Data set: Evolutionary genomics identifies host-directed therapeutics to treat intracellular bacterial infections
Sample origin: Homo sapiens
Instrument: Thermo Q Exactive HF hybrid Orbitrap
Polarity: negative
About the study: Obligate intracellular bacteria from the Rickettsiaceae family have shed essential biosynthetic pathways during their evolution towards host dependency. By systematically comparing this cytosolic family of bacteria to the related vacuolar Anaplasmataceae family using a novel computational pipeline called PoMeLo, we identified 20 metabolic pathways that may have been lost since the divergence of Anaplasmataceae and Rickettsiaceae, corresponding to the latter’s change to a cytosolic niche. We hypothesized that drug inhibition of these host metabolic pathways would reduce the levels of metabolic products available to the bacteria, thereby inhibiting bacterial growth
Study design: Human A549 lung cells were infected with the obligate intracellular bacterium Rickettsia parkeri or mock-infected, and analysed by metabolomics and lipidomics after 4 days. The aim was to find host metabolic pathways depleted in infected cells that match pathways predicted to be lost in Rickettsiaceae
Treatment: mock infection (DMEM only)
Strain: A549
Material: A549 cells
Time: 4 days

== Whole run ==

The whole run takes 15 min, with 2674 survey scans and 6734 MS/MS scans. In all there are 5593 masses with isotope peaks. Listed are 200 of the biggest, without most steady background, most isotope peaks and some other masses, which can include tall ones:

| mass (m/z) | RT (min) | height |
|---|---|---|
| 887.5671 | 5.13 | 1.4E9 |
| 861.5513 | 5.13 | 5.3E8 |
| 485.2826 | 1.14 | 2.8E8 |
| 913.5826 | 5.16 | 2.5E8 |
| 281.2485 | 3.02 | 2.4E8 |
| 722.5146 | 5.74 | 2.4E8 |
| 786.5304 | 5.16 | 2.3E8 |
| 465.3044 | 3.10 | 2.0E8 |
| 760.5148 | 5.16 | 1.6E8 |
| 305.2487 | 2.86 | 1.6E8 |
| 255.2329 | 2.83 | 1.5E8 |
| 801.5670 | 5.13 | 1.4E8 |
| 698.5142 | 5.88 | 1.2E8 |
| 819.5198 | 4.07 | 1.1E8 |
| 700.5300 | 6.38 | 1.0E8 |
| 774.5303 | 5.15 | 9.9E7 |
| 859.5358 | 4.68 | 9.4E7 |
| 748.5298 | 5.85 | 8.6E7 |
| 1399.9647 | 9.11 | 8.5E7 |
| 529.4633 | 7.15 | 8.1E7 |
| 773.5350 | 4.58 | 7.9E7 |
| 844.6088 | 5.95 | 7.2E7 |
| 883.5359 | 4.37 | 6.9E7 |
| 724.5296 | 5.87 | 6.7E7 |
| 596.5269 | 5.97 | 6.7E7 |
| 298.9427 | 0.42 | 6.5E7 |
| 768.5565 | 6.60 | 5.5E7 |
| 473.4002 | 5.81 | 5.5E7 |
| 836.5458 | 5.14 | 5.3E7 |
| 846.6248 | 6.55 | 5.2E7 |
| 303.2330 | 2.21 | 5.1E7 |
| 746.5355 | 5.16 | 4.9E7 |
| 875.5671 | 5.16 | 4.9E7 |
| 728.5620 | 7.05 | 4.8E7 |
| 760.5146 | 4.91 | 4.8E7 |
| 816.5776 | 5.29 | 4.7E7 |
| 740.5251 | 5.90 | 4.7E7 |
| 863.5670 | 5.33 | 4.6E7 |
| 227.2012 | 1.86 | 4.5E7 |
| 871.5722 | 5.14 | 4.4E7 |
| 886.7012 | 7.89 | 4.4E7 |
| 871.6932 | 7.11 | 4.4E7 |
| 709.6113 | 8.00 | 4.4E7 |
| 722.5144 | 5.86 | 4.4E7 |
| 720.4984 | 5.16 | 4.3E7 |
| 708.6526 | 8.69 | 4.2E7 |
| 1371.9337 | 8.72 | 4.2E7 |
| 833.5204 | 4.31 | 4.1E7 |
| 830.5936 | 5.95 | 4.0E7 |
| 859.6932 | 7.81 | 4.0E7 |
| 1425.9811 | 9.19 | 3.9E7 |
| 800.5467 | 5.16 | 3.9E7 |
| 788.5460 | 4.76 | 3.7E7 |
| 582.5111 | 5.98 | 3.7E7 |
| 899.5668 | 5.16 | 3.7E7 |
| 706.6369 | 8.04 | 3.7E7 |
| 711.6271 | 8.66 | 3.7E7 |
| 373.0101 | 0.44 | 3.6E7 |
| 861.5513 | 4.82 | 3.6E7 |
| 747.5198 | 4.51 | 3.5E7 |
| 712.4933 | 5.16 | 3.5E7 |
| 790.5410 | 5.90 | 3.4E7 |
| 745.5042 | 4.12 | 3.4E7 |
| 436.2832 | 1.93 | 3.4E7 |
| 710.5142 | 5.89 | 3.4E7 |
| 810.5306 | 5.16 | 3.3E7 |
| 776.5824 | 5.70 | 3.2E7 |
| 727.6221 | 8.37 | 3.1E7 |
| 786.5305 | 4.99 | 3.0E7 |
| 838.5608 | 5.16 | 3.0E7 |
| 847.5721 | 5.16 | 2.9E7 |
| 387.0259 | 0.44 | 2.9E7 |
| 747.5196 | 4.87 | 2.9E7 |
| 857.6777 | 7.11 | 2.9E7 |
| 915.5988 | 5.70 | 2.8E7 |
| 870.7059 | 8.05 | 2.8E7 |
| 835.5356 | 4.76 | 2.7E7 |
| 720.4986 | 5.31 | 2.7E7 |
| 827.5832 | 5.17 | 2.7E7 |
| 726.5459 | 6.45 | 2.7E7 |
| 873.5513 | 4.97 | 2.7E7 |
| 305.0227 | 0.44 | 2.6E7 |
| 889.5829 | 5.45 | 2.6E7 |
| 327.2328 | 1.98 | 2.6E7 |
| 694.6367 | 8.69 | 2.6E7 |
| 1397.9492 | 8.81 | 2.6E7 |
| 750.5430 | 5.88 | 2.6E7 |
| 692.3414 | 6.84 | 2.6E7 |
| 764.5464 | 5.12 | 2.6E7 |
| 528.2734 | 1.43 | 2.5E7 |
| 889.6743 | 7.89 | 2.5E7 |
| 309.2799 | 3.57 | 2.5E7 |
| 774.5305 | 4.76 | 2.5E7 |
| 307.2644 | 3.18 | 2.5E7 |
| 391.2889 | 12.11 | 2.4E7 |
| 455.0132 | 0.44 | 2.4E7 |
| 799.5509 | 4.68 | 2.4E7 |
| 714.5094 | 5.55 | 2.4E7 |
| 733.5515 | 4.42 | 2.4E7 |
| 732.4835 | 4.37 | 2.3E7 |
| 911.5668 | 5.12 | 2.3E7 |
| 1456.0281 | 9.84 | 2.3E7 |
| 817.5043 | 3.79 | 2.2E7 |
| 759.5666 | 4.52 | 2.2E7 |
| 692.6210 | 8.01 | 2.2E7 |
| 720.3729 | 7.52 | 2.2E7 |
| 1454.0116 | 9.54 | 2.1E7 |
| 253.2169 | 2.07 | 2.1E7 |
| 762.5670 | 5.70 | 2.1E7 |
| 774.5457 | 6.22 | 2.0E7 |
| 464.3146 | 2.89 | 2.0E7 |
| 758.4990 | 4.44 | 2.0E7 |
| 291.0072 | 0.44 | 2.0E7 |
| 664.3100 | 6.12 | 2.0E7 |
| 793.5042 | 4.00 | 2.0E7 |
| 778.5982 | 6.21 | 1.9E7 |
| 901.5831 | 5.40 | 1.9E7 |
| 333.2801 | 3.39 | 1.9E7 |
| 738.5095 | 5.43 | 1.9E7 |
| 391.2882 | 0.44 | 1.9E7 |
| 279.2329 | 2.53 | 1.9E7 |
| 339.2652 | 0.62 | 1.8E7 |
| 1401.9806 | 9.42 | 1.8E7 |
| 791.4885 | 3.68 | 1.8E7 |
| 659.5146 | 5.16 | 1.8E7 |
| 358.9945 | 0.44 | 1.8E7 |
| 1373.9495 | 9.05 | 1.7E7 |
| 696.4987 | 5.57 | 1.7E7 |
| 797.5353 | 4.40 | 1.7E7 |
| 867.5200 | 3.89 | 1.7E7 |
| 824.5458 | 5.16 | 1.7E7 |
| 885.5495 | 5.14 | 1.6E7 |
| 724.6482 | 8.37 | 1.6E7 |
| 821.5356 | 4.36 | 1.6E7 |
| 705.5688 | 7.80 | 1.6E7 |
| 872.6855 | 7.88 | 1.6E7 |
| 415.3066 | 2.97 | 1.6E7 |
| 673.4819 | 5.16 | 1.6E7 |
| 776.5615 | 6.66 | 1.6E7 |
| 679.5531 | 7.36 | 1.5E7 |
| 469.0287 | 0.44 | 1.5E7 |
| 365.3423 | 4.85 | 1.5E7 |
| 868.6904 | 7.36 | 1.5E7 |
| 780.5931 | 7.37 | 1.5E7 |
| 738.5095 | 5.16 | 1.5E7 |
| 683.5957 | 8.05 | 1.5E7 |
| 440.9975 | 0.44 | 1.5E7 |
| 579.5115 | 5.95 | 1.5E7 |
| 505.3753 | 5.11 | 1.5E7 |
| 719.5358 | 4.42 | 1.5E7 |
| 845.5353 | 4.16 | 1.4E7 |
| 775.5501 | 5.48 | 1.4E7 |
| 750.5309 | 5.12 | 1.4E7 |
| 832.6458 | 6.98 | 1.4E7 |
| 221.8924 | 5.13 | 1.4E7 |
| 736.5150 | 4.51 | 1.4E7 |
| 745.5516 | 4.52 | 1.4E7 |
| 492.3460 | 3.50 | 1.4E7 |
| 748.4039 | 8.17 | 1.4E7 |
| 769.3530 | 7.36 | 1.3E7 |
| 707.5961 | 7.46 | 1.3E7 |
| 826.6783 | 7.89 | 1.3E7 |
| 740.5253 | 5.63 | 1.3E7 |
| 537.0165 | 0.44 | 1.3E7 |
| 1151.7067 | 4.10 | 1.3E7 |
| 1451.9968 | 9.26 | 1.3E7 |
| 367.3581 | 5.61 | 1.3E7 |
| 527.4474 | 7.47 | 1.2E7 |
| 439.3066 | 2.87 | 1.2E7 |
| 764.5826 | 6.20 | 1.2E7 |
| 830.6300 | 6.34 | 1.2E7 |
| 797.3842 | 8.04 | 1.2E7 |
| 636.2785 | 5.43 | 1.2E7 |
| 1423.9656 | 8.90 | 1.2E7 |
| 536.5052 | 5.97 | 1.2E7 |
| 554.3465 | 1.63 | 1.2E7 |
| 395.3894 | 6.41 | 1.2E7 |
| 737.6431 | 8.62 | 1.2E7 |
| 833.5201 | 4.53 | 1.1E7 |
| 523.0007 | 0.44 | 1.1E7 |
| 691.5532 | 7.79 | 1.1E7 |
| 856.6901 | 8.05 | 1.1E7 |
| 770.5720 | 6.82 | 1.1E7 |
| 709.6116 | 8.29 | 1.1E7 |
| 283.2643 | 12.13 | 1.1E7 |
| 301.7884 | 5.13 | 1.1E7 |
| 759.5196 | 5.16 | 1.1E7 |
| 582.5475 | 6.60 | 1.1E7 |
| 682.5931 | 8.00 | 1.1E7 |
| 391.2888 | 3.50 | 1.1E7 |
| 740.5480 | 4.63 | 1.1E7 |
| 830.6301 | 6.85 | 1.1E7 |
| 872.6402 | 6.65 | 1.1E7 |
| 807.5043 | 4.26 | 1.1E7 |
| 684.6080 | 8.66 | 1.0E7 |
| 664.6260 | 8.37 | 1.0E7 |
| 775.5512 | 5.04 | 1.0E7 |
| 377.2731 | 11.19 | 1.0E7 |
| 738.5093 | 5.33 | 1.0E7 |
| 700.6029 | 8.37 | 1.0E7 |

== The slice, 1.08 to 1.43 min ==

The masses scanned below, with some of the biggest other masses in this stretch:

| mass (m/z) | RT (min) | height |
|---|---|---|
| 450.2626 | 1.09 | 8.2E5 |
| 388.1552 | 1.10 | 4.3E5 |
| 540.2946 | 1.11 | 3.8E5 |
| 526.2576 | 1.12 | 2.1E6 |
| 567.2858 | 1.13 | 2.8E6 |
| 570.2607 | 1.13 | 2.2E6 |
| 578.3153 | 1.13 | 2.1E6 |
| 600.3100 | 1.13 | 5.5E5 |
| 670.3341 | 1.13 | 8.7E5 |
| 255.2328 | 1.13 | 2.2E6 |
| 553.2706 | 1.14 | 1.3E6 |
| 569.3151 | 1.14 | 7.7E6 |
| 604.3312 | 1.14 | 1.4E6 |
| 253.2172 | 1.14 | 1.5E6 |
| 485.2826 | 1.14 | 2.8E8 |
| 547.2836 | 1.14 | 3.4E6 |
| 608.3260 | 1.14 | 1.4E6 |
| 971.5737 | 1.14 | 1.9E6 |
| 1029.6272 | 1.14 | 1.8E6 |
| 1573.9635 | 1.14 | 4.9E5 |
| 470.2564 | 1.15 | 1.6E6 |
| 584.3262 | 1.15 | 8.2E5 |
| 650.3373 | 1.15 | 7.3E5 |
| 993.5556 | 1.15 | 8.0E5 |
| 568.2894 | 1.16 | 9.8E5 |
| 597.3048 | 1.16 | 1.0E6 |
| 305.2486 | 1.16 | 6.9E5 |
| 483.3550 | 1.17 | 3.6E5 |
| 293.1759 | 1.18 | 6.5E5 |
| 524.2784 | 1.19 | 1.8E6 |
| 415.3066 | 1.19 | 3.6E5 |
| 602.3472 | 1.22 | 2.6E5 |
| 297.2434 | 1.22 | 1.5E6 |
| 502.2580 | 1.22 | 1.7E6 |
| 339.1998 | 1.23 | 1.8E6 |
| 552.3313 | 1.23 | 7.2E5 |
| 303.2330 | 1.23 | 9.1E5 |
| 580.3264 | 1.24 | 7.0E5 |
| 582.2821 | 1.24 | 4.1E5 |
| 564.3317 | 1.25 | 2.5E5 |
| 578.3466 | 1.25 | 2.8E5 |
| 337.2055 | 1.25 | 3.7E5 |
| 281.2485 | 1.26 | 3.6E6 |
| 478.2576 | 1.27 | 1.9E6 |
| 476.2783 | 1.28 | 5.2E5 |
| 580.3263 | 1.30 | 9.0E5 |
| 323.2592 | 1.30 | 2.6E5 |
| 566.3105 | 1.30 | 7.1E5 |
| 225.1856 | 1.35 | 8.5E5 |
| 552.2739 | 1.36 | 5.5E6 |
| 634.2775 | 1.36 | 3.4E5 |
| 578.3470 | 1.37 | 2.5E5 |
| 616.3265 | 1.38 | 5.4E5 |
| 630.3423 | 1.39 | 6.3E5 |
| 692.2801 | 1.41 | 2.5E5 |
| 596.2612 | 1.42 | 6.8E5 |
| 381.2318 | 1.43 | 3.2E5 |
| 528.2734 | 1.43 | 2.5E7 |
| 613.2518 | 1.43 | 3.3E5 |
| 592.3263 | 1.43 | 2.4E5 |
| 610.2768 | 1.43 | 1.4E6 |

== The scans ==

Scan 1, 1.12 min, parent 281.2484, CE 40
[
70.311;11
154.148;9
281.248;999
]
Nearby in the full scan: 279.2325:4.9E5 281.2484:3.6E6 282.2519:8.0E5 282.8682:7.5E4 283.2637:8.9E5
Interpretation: Ion formula probably C18H33O2-. A better scan would help confirm this.

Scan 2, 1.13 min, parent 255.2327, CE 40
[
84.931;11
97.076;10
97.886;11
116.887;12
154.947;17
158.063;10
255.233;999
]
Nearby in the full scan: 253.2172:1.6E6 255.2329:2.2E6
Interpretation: Ion formula probably C16H31O2-. A better scan would help confirm this.

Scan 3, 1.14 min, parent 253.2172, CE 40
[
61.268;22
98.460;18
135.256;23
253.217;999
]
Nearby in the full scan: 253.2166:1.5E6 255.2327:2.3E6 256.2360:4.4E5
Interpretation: Ion formula probably C16H29O2-. A better scan would help confirm this.

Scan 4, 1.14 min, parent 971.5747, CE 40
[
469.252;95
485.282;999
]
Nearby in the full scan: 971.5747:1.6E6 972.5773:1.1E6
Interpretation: Ion formula probably C58H85O8P2-. This ion alone may not settle the call.
Annotated peaks: m/z 485.282 C29H42O4P-; m/z 469.252 C28H38O4P-

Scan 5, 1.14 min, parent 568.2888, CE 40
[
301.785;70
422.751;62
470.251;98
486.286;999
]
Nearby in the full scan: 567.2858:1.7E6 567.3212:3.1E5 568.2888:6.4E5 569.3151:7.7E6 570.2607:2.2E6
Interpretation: Ion formula probably C25H47NO11P-. This ion alone may not settle the call.

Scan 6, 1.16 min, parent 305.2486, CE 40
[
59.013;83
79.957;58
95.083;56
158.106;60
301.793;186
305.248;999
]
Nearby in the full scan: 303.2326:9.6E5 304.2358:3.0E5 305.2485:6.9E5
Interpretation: Ion formula probably C20H33O2-. A better scan would help confirm this.

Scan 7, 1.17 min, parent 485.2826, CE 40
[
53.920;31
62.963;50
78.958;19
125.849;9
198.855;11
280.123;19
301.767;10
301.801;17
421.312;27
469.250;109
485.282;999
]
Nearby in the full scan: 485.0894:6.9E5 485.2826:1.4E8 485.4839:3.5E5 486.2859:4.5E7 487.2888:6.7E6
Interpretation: Ion formula probably C29H42O4P-. A better scan would help confirm this.

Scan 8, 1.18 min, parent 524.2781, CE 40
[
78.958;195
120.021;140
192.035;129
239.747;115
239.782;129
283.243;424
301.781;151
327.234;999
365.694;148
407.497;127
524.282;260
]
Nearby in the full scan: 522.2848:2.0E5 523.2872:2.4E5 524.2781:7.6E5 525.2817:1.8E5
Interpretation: Ion C27H43NO7P-, likely [M-H]- of C27H44NO7P; structure open. Class: Glycerophospholipids. A better scan would help confirm this.
Annotated peaks: m/z 524.282 precursor; m/z 283.243 C21H31-

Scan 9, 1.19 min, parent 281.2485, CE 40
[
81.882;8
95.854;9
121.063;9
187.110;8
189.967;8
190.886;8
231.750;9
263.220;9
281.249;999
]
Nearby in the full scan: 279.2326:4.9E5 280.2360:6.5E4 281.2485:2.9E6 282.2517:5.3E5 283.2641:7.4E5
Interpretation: Ion formula probably C18H33O2-. A better scan would help confirm this.

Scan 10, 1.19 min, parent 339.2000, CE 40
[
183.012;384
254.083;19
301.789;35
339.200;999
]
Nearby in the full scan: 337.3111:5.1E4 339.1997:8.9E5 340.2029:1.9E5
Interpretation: Ion formula probably C19H31O3S-. A better scan would help confirm this.
Annotated peaks: m/z 339.200 precursor; m/z 183.012 C8H7O3S-
Candidates for C19H32O3S [M-H]-, with the chance of each: 0.08 4-tridecan-3-ylbenzenesulfonic acid, CCCCCCCCCCC(CC)c1ccc(S(=O)(=O)O)cc1; 0.03 4-tridecan-6-ylbenzenesulfonic acid, CCCCCCCC(CCCCC)c1ccc(S(=O)(=O)O)cc1; 0.03 4-tridecylbenzenesulfonic acid, CCCCCCCCCCCCCc1ccc(S(=O)(=O)O)cc1; 0.86 none of these

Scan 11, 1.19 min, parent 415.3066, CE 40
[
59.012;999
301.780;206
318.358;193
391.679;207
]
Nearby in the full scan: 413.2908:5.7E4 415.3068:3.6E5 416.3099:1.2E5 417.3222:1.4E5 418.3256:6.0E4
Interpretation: Ion formula probably C23H43O6-. A better scan would help confirm this.

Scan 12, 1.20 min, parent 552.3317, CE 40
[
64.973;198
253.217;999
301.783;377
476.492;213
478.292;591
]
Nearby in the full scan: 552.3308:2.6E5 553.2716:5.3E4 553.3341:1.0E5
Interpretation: Ion formula probably C26H51NO9P-.

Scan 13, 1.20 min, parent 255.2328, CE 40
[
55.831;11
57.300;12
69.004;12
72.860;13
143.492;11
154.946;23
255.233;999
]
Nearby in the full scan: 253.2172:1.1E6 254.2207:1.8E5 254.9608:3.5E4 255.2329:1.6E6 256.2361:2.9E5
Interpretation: Ion formula probably C16H31O2-. A better scan would help confirm this.

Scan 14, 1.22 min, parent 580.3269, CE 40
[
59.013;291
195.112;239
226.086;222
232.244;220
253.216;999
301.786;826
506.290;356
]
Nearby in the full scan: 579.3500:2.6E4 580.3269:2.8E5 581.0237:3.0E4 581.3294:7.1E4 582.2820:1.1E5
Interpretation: Ion formula C27H51NO10P-; adduct and structure open.

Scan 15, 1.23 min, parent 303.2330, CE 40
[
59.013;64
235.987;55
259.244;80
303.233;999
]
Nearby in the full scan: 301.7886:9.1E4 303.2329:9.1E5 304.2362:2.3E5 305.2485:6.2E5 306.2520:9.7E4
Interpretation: Ion formula C20H31O2-; adduct and structure open. A better scan would help confirm this.

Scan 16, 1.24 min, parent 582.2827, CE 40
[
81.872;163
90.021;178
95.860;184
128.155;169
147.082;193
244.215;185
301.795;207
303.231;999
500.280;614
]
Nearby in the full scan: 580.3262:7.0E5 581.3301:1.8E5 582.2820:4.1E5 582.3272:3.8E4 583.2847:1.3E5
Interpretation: Ranked ion formulas (unconfirmed): C32H41FN3O4S-, score 0.26.

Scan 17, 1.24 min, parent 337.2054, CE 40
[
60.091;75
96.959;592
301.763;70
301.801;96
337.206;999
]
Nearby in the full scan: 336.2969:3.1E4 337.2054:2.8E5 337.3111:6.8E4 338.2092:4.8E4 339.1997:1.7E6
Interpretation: Ion formula C16H33O5S-; adduct and structure open. A better scan would help confirm this.

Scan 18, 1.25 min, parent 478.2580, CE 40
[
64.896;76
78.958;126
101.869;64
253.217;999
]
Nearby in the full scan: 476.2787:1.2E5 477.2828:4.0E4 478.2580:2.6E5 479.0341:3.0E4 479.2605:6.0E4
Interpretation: [M-H]- of C22H42NO8P; a weak lead is CCCCCCC=CCCCCCCCC(=O)OCCCOP(=O)(O)OCC(N)C(=O)O or something close to it.
Annotated peaks: m/z 253.217 C16H29O2-
Candidates for C22H42NO8P [M-H]-, with the chance of each: 0.35 CCCCCCC=CCCCCCCCC(=O)OCCCOP(=O)(O)OCC(N)C(=O)O; 0.03 CCCCCC=CCCCCCCCC(=O)NCCOP(=O)(O)OCC(O)COC(C)=O; 0.62 none of these

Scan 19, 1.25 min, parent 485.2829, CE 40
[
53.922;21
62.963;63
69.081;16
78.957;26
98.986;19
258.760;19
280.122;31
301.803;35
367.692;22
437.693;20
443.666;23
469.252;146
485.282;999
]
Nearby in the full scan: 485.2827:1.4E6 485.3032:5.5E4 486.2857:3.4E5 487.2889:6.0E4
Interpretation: Ion formula probably C29H42O4P-.

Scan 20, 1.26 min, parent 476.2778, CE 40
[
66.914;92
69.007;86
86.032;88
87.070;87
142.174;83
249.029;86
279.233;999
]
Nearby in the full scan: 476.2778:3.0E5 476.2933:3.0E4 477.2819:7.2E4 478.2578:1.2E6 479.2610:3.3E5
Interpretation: Likely the lipid LPE 18:2 (C23H44NO7P, [M-H]-). A better scan would help confirm this.
Annotated peaks: m/z 279.233 C18H31O2-

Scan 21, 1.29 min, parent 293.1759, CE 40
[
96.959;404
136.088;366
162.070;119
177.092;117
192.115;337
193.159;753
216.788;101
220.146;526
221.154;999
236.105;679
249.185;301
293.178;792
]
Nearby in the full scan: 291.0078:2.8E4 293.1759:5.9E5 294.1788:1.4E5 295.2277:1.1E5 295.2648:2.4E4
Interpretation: Losses from the precursor: CO2 to 249.185.

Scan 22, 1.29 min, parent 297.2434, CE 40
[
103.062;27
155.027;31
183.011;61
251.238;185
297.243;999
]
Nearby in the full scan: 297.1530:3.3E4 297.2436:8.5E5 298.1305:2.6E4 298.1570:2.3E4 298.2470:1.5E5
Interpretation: Ion formula probably C18H33O3-.
Annotated peaks: m/z 297.243 precursor; m/z 251.238 C17H31O- (CH2O2 lost)

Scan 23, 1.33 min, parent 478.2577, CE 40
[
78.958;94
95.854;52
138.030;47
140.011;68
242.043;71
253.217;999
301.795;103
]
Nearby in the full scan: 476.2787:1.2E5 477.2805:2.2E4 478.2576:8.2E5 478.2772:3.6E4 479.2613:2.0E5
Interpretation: Ion C22H41NO8P-, likely [M-H]- of C22H42NO8P; structure open. A better scan would help confirm this.
Annotated peaks: m/z 253.217 C16H29O2-; m/z 242.043 C6H13NO7P-; m/z 78.958 O3P-
Candidates for C22H42NO8P [M-H]-, with the chance of each: 0.26 CCCCCCC=CCCCCCCCC(=O)OCCCOP(=O)(O)OCC(N)C(=O)O; 0.03 CCCCCC=CCCCCCCCC(=O)NCCOP(=O)(O)OCC(O)COC(C)=O; 0.71 none of these

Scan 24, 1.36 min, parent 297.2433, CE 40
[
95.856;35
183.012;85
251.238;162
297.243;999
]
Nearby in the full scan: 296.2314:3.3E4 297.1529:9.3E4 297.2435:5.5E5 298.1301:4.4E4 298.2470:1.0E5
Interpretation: Ion formula probably C18H33O3-.
Annotated peaks: m/z 297.243 precursor; m/z 251.238 C17H31O- (CH2O2 lost)

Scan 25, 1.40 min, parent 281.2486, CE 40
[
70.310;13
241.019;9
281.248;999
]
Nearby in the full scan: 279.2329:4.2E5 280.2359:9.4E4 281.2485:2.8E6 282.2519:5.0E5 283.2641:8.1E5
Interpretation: Ion formula probably C18H33O2-. A better scan would help confirm this.

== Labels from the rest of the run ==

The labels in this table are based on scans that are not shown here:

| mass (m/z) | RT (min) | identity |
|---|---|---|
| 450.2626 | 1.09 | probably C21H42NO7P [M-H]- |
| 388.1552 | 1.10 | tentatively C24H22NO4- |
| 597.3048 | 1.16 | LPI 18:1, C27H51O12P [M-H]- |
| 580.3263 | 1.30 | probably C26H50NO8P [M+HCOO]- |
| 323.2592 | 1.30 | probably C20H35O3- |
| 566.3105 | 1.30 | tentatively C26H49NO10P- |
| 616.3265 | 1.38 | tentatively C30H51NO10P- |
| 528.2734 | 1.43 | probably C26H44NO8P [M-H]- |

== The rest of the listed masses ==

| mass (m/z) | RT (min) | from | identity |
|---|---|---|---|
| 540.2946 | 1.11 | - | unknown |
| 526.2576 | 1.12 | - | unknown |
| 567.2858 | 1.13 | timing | probably [M-H+CH3COONa]- of the molecule that gives 485.2826 (tentatively C29H43O4P) |
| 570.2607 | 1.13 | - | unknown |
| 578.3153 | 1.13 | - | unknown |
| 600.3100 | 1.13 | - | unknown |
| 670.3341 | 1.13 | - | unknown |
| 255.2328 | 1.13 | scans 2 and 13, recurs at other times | tentatively C16H31O2- (perhaps background, or a peak's tail) |
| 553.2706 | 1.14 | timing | probably [M-H+HCOONa]- of the molecule that gives 485.2826 (tentatively C29H43O4P) |
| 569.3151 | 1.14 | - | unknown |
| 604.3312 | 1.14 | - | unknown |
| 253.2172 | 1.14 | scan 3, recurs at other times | tentatively C16H29O2- (perhaps background, or a peak's tail) |
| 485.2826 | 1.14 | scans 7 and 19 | tentatively C29H42O4P-, which with 553.2706, 567.2858, 971.5737 and 993.5556 fits [M-H]- of C29H43O4P |
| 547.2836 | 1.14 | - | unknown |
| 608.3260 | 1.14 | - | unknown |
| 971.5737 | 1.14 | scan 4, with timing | probably [2M-H]- of the molecule that gives 485.2826 (tentatively C29H43O4P) |
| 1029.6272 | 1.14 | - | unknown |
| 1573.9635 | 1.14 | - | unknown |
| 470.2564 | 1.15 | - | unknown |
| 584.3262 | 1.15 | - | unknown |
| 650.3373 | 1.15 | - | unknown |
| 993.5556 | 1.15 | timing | probably [2M+Na-2H]- of the molecule that gives 485.2826 (tentatively C29H43O4P) |
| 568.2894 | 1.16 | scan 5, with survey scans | probably an isotope peak of 567.2858, and not the ion that its scan alone suggests |
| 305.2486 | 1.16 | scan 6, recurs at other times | tentatively C20H33O2- (perhaps background, or a peak's tail) |
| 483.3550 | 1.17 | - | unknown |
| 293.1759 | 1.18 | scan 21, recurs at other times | unknown (perhaps background, or a peak's tail) |
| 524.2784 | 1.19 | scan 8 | probably C27H44NO7P [M-H]- |
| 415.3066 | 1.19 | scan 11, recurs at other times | tentatively C23H43O6- (perhaps background, or a peak's tail) |
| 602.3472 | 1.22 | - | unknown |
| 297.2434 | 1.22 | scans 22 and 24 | tentatively C18H33O3- |
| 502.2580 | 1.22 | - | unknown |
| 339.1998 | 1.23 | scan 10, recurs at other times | tentatively C19H31O3S- (perhaps background, or a peak's tail) |
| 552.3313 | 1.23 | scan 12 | tentatively C26H51NO9P- |
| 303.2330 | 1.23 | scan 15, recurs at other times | probably C20H31O2- (perhaps background, or a peak's tail) |
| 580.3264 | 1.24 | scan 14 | probably C27H51NO10P- |
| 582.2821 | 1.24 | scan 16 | unknown |
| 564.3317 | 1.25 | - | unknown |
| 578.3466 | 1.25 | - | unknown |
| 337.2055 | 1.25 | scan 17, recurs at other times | probably C16H33O5S- (perhaps background, or a peak's tail) |
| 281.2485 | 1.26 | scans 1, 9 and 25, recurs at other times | tentatively C18H33O2- (perhaps background, or a peak's tail) |
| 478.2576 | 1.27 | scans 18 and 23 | tentatively CCCCCCC=CCCCCCCCC(=O)OCCCOP(=O)(O)OCC(N)C(=O)O or an isomer, C22H42NO8P [M-H]- |
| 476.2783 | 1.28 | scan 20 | likely LPE 18:2, C23H44NO7P [M-H]- |
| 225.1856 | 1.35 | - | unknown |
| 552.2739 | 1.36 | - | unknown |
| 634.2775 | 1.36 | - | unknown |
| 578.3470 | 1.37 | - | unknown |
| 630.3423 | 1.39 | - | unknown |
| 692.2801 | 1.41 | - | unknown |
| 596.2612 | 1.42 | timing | probably [M-H+HCOONa]- of the molecule that gives 528.2734 (C26H44NO8P) |
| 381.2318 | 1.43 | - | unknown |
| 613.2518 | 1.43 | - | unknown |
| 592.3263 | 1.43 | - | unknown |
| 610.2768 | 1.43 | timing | probably [M-H+CH3COONa]- of the molecule that gives 528.2734 (C26H44NO8P) |

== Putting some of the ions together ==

- At 1.14 min, 5 masses probably come from one molecule, C29H43O4P: 485.2826 [M-H]-, 553.2706 [M-H+HCOONa]-, 567.2858 [M-H+CH3COONa]-, 971.5737 [2M-H]- and 993.5556 [2M+Na-2H]-.
- At 1.43 min, 3 masses probably come from one molecule, C26H44NO8P: 528.2734 [M-H]-, 596.2612 [M-H+HCOONa]- and 610.2768 [M-H+CH3COONa]-.